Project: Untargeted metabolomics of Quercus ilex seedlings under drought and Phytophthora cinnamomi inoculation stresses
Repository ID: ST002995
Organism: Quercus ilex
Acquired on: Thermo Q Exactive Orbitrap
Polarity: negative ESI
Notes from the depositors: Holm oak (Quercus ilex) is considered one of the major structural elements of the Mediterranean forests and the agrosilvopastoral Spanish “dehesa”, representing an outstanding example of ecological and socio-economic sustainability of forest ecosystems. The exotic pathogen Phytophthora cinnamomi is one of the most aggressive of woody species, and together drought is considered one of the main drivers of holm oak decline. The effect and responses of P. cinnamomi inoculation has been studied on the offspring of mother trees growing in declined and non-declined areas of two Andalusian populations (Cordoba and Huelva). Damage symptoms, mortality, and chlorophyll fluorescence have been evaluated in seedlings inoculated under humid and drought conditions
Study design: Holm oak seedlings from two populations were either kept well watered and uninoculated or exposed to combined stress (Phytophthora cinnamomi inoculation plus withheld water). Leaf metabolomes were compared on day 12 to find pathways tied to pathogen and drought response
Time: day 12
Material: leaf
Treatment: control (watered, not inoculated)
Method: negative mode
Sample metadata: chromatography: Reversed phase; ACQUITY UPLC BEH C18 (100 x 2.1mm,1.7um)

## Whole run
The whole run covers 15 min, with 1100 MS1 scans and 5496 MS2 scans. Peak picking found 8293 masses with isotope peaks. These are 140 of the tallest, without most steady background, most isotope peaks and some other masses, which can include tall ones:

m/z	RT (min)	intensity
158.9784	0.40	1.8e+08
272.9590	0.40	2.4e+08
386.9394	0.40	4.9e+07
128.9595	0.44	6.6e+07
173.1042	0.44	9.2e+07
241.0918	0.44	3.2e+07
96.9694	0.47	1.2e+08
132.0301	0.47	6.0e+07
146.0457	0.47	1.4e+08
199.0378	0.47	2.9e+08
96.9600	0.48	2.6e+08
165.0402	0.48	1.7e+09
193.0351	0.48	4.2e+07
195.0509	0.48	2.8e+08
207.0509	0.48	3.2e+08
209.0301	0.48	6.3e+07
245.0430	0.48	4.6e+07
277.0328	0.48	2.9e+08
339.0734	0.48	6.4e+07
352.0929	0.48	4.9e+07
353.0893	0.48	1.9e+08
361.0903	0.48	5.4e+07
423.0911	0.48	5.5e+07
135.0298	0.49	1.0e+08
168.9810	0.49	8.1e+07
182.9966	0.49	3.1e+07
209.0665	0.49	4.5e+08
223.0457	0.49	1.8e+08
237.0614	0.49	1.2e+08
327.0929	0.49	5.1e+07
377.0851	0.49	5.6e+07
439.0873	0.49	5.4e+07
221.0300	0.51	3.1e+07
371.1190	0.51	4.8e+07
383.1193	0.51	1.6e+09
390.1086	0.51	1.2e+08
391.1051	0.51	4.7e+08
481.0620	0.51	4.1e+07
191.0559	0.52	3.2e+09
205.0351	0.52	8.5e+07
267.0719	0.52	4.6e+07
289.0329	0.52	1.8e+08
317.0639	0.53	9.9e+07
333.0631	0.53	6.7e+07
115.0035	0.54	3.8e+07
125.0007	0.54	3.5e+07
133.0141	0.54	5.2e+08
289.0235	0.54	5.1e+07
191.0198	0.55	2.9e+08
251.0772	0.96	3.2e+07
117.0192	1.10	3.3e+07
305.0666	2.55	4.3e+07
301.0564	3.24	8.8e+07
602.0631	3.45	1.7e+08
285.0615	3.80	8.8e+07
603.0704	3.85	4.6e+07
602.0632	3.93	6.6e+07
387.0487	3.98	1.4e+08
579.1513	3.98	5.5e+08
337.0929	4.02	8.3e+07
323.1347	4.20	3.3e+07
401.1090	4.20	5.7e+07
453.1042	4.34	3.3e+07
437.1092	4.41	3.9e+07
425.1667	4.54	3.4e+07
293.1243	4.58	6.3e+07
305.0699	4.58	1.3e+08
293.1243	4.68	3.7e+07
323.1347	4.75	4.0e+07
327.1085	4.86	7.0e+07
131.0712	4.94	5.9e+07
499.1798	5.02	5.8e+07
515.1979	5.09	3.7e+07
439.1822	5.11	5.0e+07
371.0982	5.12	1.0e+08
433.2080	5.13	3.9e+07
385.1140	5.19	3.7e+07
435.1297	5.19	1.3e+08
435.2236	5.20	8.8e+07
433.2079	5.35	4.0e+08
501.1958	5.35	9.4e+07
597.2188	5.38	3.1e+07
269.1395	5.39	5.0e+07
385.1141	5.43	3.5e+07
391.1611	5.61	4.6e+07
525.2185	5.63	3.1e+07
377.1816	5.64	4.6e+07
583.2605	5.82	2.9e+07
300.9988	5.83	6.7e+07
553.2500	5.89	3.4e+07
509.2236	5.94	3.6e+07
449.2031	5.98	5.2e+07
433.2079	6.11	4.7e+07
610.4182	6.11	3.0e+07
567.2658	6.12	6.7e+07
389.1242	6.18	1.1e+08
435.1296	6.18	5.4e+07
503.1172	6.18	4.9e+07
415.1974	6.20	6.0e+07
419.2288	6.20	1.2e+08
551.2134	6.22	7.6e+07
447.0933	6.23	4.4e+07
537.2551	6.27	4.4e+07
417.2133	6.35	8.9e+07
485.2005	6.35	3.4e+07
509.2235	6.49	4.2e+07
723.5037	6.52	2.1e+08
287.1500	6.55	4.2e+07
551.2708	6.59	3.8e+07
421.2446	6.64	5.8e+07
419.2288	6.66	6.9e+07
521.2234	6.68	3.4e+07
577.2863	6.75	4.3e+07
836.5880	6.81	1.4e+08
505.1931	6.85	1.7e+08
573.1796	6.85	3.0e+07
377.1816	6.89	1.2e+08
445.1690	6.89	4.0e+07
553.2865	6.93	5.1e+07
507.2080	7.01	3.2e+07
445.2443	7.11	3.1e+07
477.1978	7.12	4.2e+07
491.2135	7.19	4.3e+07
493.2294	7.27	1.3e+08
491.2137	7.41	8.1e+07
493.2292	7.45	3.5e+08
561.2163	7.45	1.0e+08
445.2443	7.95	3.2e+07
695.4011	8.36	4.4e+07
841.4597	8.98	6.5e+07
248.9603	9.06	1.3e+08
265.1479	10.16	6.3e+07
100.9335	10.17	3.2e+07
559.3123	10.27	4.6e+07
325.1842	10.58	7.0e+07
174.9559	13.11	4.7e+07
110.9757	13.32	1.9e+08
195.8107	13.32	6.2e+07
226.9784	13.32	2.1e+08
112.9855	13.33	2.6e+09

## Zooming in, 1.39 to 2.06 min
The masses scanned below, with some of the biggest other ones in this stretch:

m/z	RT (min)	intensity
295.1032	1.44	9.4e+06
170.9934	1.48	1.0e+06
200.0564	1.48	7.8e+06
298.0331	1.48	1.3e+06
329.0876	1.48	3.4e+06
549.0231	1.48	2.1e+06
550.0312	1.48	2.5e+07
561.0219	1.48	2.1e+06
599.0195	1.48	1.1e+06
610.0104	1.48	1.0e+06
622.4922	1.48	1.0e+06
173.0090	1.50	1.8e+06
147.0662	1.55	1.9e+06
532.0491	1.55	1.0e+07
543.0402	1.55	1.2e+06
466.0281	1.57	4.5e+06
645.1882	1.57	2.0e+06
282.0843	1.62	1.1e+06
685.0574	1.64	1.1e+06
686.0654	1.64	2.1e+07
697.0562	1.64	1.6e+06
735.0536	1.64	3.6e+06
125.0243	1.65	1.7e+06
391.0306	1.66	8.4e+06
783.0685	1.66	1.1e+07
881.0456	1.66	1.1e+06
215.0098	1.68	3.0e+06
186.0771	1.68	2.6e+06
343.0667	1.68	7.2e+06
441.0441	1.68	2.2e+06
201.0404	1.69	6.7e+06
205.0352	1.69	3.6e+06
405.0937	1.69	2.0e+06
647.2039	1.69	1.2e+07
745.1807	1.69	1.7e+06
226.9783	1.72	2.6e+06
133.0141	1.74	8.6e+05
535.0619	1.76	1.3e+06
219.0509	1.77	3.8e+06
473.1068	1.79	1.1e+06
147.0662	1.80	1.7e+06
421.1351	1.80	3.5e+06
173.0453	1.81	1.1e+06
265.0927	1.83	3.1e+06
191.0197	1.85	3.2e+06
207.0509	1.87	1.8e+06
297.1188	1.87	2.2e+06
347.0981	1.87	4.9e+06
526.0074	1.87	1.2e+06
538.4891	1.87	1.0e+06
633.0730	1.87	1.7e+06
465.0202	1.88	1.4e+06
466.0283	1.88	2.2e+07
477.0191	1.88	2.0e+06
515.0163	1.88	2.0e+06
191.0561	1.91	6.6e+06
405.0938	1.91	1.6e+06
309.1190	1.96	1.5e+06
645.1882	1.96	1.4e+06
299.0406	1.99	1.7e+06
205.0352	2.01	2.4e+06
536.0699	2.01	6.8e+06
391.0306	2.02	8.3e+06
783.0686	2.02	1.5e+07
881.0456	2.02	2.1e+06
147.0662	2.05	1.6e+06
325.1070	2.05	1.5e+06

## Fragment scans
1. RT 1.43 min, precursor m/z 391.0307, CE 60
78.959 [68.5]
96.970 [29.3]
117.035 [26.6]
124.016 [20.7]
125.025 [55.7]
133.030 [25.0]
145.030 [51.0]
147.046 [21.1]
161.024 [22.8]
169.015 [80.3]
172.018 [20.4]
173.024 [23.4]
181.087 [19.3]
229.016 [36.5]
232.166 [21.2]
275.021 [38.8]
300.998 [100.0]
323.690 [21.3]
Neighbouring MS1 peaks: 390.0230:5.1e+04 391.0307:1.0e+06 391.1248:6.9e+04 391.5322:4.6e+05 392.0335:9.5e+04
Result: Small ions: 125.025 C6H5O3-. Formula: undetermined. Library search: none.

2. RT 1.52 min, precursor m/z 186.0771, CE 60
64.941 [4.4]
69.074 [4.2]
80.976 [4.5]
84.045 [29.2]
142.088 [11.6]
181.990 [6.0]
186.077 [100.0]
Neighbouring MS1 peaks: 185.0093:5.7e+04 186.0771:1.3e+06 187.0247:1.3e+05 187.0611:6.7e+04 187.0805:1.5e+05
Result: C8H12NO4-; most likely C8H13NO4 as [M-H]-. No structure assigned.
Peak formulas, by exact mass: 84.045 = C4H6NO- | 142.088 = C7H12NO2- (CO2 lost) | 186.077 = C8H12NO4- (precursor)

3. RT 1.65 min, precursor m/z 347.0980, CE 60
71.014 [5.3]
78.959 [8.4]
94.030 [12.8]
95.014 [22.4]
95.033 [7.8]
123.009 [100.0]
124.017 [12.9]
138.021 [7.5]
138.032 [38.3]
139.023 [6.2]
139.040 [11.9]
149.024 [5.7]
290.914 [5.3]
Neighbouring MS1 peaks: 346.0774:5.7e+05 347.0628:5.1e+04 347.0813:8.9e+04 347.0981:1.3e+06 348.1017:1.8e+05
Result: C14H19O10-; most likely C13H18O8 as [M+HCOO]-. No structure assigned. Likely class: Organooxygen compounds.
Chance of each structure for C13H18O8 [M+HCOO]-: Tachioside, COc1cc(OC2OC(CO)C(O)C(O)C2O)ccc1O 0.12 | Methoxybenzenediol + O-Hex, COc1cc(O)ccc1OC1OC(CO)C(O)C(O)C1O 0.03 | something else 0.85
Peak formulas, by exact mass: 71.014 = C3H3O2- | 95.014 = C5H3O2- | 124.017 = C6H4O3-• | 138.032 = C7H6O3-• | 139.040 = C7H7O3- | 149.024 = C8H5O3-

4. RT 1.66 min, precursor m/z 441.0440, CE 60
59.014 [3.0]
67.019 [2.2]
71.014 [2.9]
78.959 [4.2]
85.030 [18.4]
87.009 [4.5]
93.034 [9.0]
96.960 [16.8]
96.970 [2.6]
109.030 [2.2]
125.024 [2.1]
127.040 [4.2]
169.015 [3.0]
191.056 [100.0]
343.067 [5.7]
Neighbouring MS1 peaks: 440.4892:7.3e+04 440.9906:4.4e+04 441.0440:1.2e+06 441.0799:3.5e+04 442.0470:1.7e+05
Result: C14H18O14P- fits the precursor's mass; [M-H]- of C14H19O14P. Structure not assigned.
Peak formulas, by exact mass: 78.959 = O3P- | 85.030 = C4H5O2- | 87.009 = C3H3O3- | 93.034 = C6H5O- | 127.040 = C6H7O3- | 191.056 = C7H11O6- | 343.067 = C14H15O10- (H3PO4 lost)

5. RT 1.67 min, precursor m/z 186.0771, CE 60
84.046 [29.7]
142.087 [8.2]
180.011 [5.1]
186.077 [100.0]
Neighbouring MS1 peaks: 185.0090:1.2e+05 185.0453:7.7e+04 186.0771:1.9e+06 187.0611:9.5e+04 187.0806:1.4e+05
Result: C8H12NO4-; most likely C8H13NO4 as [M-H]-. No structure assigned.
Peak formulas, by exact mass: 84.046 = C4H6NO- | 142.087 = C7H12NO2- (CO2 lost) | 186.077 = C8H12NO4- (precursor)

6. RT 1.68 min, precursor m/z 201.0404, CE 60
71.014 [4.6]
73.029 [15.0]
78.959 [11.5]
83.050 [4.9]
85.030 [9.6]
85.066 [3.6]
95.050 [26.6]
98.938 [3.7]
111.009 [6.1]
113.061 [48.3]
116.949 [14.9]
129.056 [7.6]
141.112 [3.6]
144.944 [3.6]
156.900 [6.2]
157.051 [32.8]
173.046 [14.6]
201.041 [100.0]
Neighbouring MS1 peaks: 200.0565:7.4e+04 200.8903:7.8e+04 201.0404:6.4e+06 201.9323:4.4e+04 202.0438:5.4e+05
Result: C8H9O6-; most likely C8H10O6 as [M-H]-. No structure assigned.
Chance of each structure for C8H10O6 [M-H]-: pent-1-ene-1,2,4-tricarboxylic acid, CC(CC(=CC(=O)O)C(=O)O)C(=O)O 0.18 | CC(C(=O)O)C1(C(=O)O)CCC(=O)O1 (in silico) 0.06 | something else 0.76
Peak formulas, by exact mass: 71.014 = C3H3O2- | 73.029 = C3H5O2- | 83.050 = C5H7O- | 85.030 = C4H5O2- | 85.066 = C5H9O- | 95.050 = C6H7O- | 111.009 = C5H3O3- (C3H6O3 lost) | 113.061 = C6H9O2- (C2O4 lost) | 129.056 = C6H9O3- (C2O3 lost) | 157.051 = C7H9O4- (CO2 lost) | 173.046 = C7H9O5- (CO lost) | 201.041 = C8H9O6- (precursor)

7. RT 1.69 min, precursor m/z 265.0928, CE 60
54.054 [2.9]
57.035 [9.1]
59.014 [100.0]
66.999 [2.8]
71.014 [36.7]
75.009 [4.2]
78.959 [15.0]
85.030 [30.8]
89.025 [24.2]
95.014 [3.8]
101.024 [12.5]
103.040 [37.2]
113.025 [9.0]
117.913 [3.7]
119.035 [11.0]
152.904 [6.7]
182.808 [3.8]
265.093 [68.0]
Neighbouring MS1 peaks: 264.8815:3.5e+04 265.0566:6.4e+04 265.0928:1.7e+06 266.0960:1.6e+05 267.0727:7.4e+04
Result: The ion is C10H17O8-. Likely class: Organooxygen compounds.
Peak formulas, by exact mass: 57.035 = C3H5O- | 59.014 = C2H3O2- | 71.014 = C3H3O2- | 75.009 = C2H3O3- | 85.030 = C4H5O2- | 89.025 = C3H5O3- | 101.024 = C4H5O3- | 103.040 = C4H7O3- | 113.025 = C5H5O3- | 119.035 = C4H7O4- | 265.093 = C10H17O8- (precursor)

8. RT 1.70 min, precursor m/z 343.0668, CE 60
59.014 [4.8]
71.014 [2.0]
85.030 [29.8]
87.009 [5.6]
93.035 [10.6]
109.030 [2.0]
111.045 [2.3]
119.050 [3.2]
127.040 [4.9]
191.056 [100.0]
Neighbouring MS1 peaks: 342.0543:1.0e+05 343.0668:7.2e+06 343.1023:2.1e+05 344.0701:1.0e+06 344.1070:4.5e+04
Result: C14H15O10-; most likely C14H16O10 as [M-H]-. No structure assigned. Likely class: Organooxygen compounds.
Chance of each structure for C14H16O10 [M-H]-: O=C(OC1(C(=O)O)CC(O)C(O)C(O)C1)c1cc(O)c(O)c(O)c1 0.16 | Theogallin, O=C(OC1CC(O)(C(=O)O)CC(O)C1O)c1cc(O)c(O)c(O)c1 0.15 | something else 0.69
Peak formulas, by exact mass: 59.014 = C2H3O2- | 85.030 = C4H5O2- | 87.009 = C3H3O3- | 93.035 = C6H5O- | 127.040 = C6H7O3- | 191.056 = C7H11O6-

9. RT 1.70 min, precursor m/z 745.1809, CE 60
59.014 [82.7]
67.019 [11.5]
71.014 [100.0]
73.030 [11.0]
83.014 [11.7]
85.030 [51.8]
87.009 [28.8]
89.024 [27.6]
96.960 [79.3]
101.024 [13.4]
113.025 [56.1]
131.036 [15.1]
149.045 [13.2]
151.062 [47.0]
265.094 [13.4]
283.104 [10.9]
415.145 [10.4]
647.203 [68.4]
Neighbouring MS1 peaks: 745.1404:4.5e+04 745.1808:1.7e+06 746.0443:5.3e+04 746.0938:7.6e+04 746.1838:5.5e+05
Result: Small ions: 151.062 C5H11O5-, 131.036 C5H7O4-, 113.025 C5H5O3-, 101.024 C4H5O3-, 89.024 C3H5O3-, 87.009 C3H3O3-, 85.030 C4H5O2-, 83.014 C4H3O2-, 73.030 C3H5O2-, 71.014 C3H3O2-, 67.019 C4H3O-, 59.014 C2H3O2-. Often a marker: 113.025 (hexuronic acid or hexose fragment), 89.024 (lactate); isomers are possible. Formula: undetermined. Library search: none.

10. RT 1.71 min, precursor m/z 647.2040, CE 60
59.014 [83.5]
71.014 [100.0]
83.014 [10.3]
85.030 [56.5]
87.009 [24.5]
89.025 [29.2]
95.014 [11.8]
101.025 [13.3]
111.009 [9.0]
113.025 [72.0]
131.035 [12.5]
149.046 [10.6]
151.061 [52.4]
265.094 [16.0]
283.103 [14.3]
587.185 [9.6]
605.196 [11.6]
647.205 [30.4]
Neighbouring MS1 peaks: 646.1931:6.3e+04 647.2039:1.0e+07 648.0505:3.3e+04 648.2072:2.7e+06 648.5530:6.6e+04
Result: C24H39O20-; most likely C24H40O20 as [M-H]-. No structure assigned.
Peak formulas, by exact mass: 59.014 = C2H3O2- | 71.014 = C3H3O2- | 83.014 = C4H3O2- | 85.030 = C4H5O2- | 87.009 = C3H3O3- | 89.025 = C3H5O3- | 95.014 = C5H3O2- | 101.025 = C4H5O3- | 111.009 = C5H3O3- | 113.025 = C5H5O3- | 131.035 = C5H7O4- | 149.046 = C5H9O5- | 151.061 = C5H11O5- | 265.094 = C10H17O8- | 283.103 = C10H19O9- | 647.205 = C24H39O20- (precursor)

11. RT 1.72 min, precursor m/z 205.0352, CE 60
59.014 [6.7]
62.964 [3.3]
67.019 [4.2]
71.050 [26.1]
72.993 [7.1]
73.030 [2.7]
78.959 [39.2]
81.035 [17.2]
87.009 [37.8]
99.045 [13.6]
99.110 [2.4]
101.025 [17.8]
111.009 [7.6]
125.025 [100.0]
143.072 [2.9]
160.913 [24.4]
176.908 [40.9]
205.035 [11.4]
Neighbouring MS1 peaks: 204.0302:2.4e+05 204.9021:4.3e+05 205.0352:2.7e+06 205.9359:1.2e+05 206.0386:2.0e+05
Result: C7H9O7-; most likely C7H10O7 as [M-H]-. No structure assigned. Likely class: Carboxylic acids and derivatives.
Chance of each structure for C7H10O7 [M-H]-: 2-methylcitrate, CC(C(=O)O)C(O)(CC(=O)O)C(=O)O 0.08 | Homocitric acid, O=C(O)CCC(O)(CC(=O)O)C(=O)O 0.08 | 2-methylisocitrate, CC(O)(C(=O)O)C(CC(=O)O)C(=O)O 0.06 | 3-(carboxymethyl)-3-hydroxypentanedioic acid, O=C(O)CC(O)(CC(=O)O)CC(=O)O 0.03 | something else 0.75
Peak formulas, by exact mass: 59.014 = C2H3O2- | 67.019 = C4H3O- | 71.050 = C4H7O- | 72.993 = C2HO3- | 81.035 = C5H5O- | 87.009 = C3H3O3- | 99.045 = C5H7O2- | 101.025 = C4H5O3- | 111.009 = C5H3O3- (C2H6O4 lost) | 125.025 = C6H5O3- (CH4O4 lost) | 205.035 = C7H9O7- (precursor)

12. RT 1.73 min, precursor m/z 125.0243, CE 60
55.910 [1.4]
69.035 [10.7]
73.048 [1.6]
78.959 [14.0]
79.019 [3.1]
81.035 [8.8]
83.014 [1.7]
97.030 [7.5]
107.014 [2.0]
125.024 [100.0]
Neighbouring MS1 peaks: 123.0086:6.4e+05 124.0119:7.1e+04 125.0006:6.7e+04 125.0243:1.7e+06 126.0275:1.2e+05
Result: The ion is C6H5O3-. Likely class: Phenols.
Peak formulas, by exact mass: 69.035 = C4H5O- (C2O2 lost) | 79.019 = C5H3O- (CH2O2 lost) | 81.035 = C5H5O- (CO2 lost) | 83.014 = C4H3O2- (C2H2O lost) | 97.030 = C5H5O2- (CO lost) | 125.024 = C6H5O3- (precursor)

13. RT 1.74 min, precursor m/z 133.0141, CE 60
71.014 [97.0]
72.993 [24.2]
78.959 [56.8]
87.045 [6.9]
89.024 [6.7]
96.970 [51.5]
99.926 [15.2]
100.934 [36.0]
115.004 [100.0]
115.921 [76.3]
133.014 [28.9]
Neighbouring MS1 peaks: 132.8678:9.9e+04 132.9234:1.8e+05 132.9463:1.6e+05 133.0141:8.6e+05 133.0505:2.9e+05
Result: The ion is C4H5O5-.

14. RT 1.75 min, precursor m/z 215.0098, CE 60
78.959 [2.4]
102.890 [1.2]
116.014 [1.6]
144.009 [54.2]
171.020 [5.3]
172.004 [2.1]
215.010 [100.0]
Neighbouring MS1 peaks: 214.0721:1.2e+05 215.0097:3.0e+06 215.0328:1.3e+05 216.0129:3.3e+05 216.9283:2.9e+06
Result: C10H3N2O4-; most likely C10H4N2O4 as [M-H]-. No structure assigned.
Chance of each structure for C10H4N2O4 [M-H]-: pyrrolo[3,4-f]isoindole-1,3,5,7-tetrone, O=c1[nH]c(=O)c2cc3c(=O)[nH]c(=O)c3cc12 0.49 | pyrrolo[3,4-e]isoindole-1,3,6,8-tetrone, O=c1[nH]c(=O)c2c1ccc1c(=O)[nH]c(=O)c12 0.11 | 3,5-diiminofuro[3,4-f][2]benzofuran-1,7-dione, N=c1oc(=O)c2cc3c(=O)oc(=N)c3cc12 0.04 | something else 0.36

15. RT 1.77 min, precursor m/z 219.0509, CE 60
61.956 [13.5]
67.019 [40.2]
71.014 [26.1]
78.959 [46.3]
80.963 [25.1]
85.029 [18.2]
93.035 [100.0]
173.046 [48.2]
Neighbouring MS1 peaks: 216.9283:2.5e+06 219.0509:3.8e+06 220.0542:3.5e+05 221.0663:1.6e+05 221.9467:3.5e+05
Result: The ion is C8H11O7-. Likely class: Organooxygen compounds.
Peak formulas, by exact mass: 67.019 = C4H3O- | 71.014 = C3H3O2- | 85.029 = C4H5O2- | 93.035 = C6H5O- | 173.046 = C7H9O5- (CH2O2 lost)

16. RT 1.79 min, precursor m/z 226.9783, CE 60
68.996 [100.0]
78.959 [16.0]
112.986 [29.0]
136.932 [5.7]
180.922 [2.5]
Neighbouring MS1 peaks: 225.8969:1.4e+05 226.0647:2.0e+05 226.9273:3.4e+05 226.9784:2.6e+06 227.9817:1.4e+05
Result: The ion is C4HF6O4-.
Peak formulas, by exact mass: 68.996 = CF3- | 112.986 = C2F3O2-

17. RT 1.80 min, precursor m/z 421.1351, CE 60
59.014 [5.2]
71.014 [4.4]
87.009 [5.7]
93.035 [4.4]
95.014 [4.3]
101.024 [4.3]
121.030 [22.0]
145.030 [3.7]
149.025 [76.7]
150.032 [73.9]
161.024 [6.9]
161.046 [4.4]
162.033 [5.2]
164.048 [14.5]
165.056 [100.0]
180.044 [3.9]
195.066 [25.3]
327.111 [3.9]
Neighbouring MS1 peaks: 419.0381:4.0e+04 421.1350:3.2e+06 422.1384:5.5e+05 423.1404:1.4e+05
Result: The ion is C17H25O12-.
Peak formulas, by exact mass: 59.014 = C2H3O2- | 71.014 = C3H3O2- | 87.009 = C3H3O3- | 93.035 = C6H5O- | 95.014 = C5H3O2- | 101.024 = C4H5O3- | 121.030 = C7H5O2- | 149.025 = C8H5O3- | 150.032 = C8H6O3-• | 161.024 = C9H5O3- | 161.046 = C6H9O5- | 164.048 = C9H8O3-• | 165.056 = C9H9O3- | 195.066 = C10H11O4-

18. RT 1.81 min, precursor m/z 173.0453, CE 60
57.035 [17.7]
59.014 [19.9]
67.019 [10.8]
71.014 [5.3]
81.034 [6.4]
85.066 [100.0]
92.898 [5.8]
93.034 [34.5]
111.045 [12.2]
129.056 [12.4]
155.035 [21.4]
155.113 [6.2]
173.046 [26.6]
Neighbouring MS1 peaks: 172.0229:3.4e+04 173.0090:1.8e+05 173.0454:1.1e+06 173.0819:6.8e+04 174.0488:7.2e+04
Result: The ion is C7H9O5-.
Peak formulas, by exact mass: 57.035 = C3H5O- | 59.014 = C2H3O2- | 67.019 = C4H3O- | 71.014 = C3H3O2- | 85.066 = C5H9O- (C2O4 lost) | 93.034 = C6H5O- (CH4O4 lost) | 111.045 = C6H7O2- (CH2O3 lost) | 129.056 = C6H9O3- (CO2 lost) | 155.035 = C7H7O4- (H2O lost) | 173.046 = C7H9O5- (precursor)

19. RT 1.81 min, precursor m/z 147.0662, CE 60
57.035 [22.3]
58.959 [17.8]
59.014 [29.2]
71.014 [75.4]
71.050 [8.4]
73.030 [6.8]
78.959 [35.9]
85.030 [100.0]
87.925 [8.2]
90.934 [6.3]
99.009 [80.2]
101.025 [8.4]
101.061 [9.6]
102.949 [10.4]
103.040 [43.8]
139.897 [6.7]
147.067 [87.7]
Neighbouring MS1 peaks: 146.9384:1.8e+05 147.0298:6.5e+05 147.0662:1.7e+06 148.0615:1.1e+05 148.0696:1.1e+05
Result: The ion is C6H11O4-.
Peak formulas, by exact mass: 57.035 = C3H5O- (C3H6O3 lost) | 59.014 = C2H3O2- (C4H8O2 lost) | 71.014 = C3H3O2- (C3H8O2 lost) | 71.050 = C4H7O- (C2H4O3 lost) | 73.030 = C3H5O2- (C3H6O2 lost) | 85.030 = C4H5O2- (C2H6O2 lost) | 99.009 = C4H3O3- | 101.025 = C4H5O3- (C2H6O lost) | 101.061 = C5H9O2- (CH2O2 lost) | 103.040 = C4H7O3- (C2H4O lost) | 147.067 = C6H11O4- (precursor)

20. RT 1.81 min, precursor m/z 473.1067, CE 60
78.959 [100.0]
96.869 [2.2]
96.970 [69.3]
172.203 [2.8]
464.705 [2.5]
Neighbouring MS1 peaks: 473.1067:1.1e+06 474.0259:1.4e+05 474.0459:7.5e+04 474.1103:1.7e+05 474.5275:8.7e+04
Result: Ion formula probably C16H26O14P-.
Peak formulas, by exact mass: 78.959 = O3P- | 96.970 = H2O4P-

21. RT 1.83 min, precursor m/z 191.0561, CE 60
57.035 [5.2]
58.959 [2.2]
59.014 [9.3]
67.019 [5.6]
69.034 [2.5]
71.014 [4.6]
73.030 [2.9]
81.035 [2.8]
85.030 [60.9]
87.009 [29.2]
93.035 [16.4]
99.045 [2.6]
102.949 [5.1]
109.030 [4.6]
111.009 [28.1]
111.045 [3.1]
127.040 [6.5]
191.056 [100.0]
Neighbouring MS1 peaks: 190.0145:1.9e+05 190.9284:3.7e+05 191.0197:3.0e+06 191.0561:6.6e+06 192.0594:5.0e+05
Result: Neutral formula C7H12O6 ([M-H]-); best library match Quinic acid, SMILES O=C(O)C1(O)CC(O)C(O)C(O)C1. No standard was run, so an isomer is possible.
Peak formulas, by exact mass: 57.035 = C3H5O- | 59.014 = C2H3O2- acetate or sugar cross-ring ion | 67.019 = C4H3O- | 69.034 = C4H5O- | 71.014 = C3H3O2- | 73.030 = C3H5O2- | 81.035 = C5H5O- | 85.030 = C4H5O2- | 87.009 = C3H3O3- | 93.035 = C6H5O- | 99.045 = C5H7O2- (C2H4O4 lost) | 109.030 = C6H5O2- | 111.045 = C6H7O2- (CH4O4 lost) | 127.040 = C6H7O3- (CH2O2 + H2O lost) | 191.056 = C7H11O6- (precursor)

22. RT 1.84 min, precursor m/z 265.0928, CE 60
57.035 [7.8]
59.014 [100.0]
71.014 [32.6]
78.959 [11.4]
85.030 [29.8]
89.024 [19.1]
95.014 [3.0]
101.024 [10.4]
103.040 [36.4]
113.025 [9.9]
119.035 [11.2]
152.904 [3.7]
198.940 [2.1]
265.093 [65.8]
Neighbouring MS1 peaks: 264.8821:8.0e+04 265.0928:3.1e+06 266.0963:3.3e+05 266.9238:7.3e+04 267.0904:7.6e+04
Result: C10H17O8-; most likely C10H18O8 as [M-H]-. No structure assigned. Likely class: Organooxygen compounds.
Chance of each structure for C10H18O8 [M-H]-: CC(C)(OC1OC(CO)C(O)C(O)C1O)C(=O)O 0.23 | something else 0.77
Peak formulas, by exact mass: 57.035 = C3H5O- | 59.014 = C2H3O2- | 71.014 = C3H3O2- | 85.030 = C4H5O2- | 89.024 = C3H5O3- | 101.024 = C4H5O3- | 103.040 = C4H7O3- | 113.025 = C5H5O3- | 119.035 = C4H7O4- | 265.093 = C10H17O8- (precursor)

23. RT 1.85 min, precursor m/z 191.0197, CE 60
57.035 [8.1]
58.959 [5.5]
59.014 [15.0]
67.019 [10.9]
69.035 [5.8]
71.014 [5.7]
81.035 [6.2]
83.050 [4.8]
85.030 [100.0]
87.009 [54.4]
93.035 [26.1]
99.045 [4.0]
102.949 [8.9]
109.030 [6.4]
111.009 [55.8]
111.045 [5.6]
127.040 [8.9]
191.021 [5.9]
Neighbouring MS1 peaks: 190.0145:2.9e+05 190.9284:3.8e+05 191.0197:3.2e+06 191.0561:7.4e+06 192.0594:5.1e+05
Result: Formula C6H8O7, ion [M-H]-. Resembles Citric acid (OC(=O)CC(O)(CC(=O)O)C(=O)O) but not peak for peak; possibly an isomer. Compound class: Organic acids and derivatives > Carboxylic acids and derivatives.
Peak formulas, by exact mass: 57.035 = C3H5O- | 59.014 = C2H3O2- | 67.019 = C4H3O- | 85.030 = C4H5O2- | 87.009 = C3H3O3- | 111.009 = C5H3O3- (CH4O4 lost) | 191.021 = C6H7O7- (precursor)

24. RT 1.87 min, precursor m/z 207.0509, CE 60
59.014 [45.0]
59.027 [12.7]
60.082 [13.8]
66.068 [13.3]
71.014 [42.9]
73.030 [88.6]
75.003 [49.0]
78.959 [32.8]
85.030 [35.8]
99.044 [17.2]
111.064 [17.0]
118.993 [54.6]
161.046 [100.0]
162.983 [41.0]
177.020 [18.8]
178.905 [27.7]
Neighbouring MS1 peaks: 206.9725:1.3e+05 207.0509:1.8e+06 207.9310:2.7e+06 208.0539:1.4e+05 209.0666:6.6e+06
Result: The ion is C7H11O7-.
Peak formulas, by exact mass: 59.014 = C2H3O2- | 71.014 = C3H3O2- | 73.030 = C3H5O2- | 85.030 = C4H5O2- | 99.044 = C5H7O2- | 161.046 = C6H9O5- (CH2O2 lost)

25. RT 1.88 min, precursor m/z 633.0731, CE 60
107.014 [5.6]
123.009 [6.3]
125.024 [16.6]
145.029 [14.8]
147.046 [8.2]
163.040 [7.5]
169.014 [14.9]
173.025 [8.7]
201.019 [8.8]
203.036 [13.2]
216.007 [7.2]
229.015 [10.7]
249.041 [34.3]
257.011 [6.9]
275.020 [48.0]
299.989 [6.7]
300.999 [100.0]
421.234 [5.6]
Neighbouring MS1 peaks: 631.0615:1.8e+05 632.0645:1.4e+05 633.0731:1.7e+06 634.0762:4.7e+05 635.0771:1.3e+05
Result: C27H21O18-; most likely C27H22O18 as [M-H]-. No structure assigned. Likely class: Tannins.
Peak formulas, by exact mass: 125.024 = C6H5O3- | 145.029 = C9H5O2- | 147.046 = C9H7O2- | 163.040 = C9H7O3- | 169.014 = C7H5O5- | 203.036 = C11H7O4- | 249.041 = C12H9O6- | 275.020 = C13H7O7-

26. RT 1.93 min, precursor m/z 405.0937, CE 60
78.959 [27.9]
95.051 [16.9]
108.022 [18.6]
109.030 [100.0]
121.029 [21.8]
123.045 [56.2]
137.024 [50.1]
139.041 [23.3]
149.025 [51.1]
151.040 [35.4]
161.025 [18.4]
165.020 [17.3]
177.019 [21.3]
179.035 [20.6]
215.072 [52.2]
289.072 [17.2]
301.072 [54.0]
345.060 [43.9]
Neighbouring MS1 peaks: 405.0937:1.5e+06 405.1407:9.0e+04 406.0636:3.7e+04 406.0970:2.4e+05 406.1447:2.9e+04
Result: Small ions: 139.041 C7H7O3-, 123.045 C7H7O2-, 121.029 C7H5O2-, 109.030 C6H5O2-, 95.051 C6H7O-. Formula: undetermined. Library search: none.

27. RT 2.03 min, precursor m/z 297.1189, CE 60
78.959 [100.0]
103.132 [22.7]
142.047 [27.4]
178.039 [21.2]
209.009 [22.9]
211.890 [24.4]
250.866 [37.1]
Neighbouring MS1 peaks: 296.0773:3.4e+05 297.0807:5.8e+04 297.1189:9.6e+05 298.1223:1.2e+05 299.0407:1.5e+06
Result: Ion formula probably C11H21O9-. This ion alone may not settle the call. Some main peaks are unassigned, so the spectrum may be mixed.

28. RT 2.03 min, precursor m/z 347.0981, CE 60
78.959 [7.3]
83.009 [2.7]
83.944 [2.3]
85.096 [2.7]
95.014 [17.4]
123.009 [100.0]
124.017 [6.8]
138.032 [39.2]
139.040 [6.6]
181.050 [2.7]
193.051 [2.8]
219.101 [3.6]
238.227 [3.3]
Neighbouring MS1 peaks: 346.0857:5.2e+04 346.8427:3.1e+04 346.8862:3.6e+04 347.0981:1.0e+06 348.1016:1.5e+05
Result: The ion is C14H19O10-. Likely class: Organooxygen compounds.
Peak formulas, by exact mass: 95.014 = C5H3O2- | 138.032 = C7H6O3-• | 139.040 = C7H7O3-

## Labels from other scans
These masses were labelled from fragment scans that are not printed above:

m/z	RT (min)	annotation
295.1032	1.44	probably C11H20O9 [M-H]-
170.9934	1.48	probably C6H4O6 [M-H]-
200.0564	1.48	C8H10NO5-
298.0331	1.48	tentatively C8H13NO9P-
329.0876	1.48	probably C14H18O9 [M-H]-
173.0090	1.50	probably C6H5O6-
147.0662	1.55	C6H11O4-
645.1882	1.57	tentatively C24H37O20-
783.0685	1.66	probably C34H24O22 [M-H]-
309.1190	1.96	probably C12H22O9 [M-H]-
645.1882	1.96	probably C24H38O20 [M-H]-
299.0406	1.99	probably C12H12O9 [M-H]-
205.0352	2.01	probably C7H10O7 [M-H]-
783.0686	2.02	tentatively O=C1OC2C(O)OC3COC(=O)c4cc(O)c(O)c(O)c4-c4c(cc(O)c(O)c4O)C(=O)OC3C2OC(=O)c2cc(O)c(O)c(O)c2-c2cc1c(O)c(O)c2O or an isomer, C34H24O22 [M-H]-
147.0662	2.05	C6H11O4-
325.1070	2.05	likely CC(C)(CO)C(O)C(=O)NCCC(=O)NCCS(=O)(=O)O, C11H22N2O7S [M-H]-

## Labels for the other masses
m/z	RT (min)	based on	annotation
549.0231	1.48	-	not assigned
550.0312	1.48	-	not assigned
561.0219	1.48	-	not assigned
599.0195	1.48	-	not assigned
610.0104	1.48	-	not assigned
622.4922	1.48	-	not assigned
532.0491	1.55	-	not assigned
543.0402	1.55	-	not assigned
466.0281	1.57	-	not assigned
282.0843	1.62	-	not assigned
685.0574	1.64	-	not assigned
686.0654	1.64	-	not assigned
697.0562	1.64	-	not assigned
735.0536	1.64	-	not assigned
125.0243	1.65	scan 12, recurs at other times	C6H5O3- (perhaps background, or a peak's tail)
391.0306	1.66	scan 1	not assigned
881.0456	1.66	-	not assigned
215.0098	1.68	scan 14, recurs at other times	probably C10H4N2O4 [M-H]- (perhaps background, or a peak's tail)
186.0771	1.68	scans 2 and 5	probably C8H13NO4 [M-H]-
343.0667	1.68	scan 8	probably C14H16O10 [M-H]-
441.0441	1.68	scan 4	probably C14H19O14P [M-H]-
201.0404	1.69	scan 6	probably C8H10O6 [M-H]-
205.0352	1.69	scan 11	probably C7H10O7 [M-H]-
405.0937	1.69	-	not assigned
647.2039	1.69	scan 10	probably C24H40O20 [M-H]-
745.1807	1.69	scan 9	not assigned
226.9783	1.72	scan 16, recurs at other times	C4HF6O4- (perhaps background, or a peak's tail)
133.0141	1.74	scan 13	probably C4H5O5-
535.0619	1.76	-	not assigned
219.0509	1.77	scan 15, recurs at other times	C8H11O7- (perhaps background, or a peak's tail)
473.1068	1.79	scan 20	tentatively C16H26O14P-
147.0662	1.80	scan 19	C6H11O4-
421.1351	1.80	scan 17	C17H25O12-
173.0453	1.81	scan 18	C7H9O5-
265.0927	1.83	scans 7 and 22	probably C10H18O8 [M-H]-
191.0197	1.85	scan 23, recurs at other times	tentatively Citric acid or an isomer, C6H8O7 [M-H]- (perhaps background, or a peak's tail)
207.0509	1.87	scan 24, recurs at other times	C7H11O7- (perhaps background, or a peak's tail)
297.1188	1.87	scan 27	tentatively C11H21O9- (the spectrum may be mixed)
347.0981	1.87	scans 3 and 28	probably C13H18O8 [M+HCOO]-
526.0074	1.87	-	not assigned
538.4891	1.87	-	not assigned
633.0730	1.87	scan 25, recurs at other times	probably C27H22O18 [M-H]- (perhaps background, or a peak's tail)
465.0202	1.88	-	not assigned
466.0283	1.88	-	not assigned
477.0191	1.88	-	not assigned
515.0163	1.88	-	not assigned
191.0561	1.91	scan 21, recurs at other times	putatively Quinic acid, C7H12O6 [M-H]- (perhaps background, or a peak's tail)
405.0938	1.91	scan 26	not assigned
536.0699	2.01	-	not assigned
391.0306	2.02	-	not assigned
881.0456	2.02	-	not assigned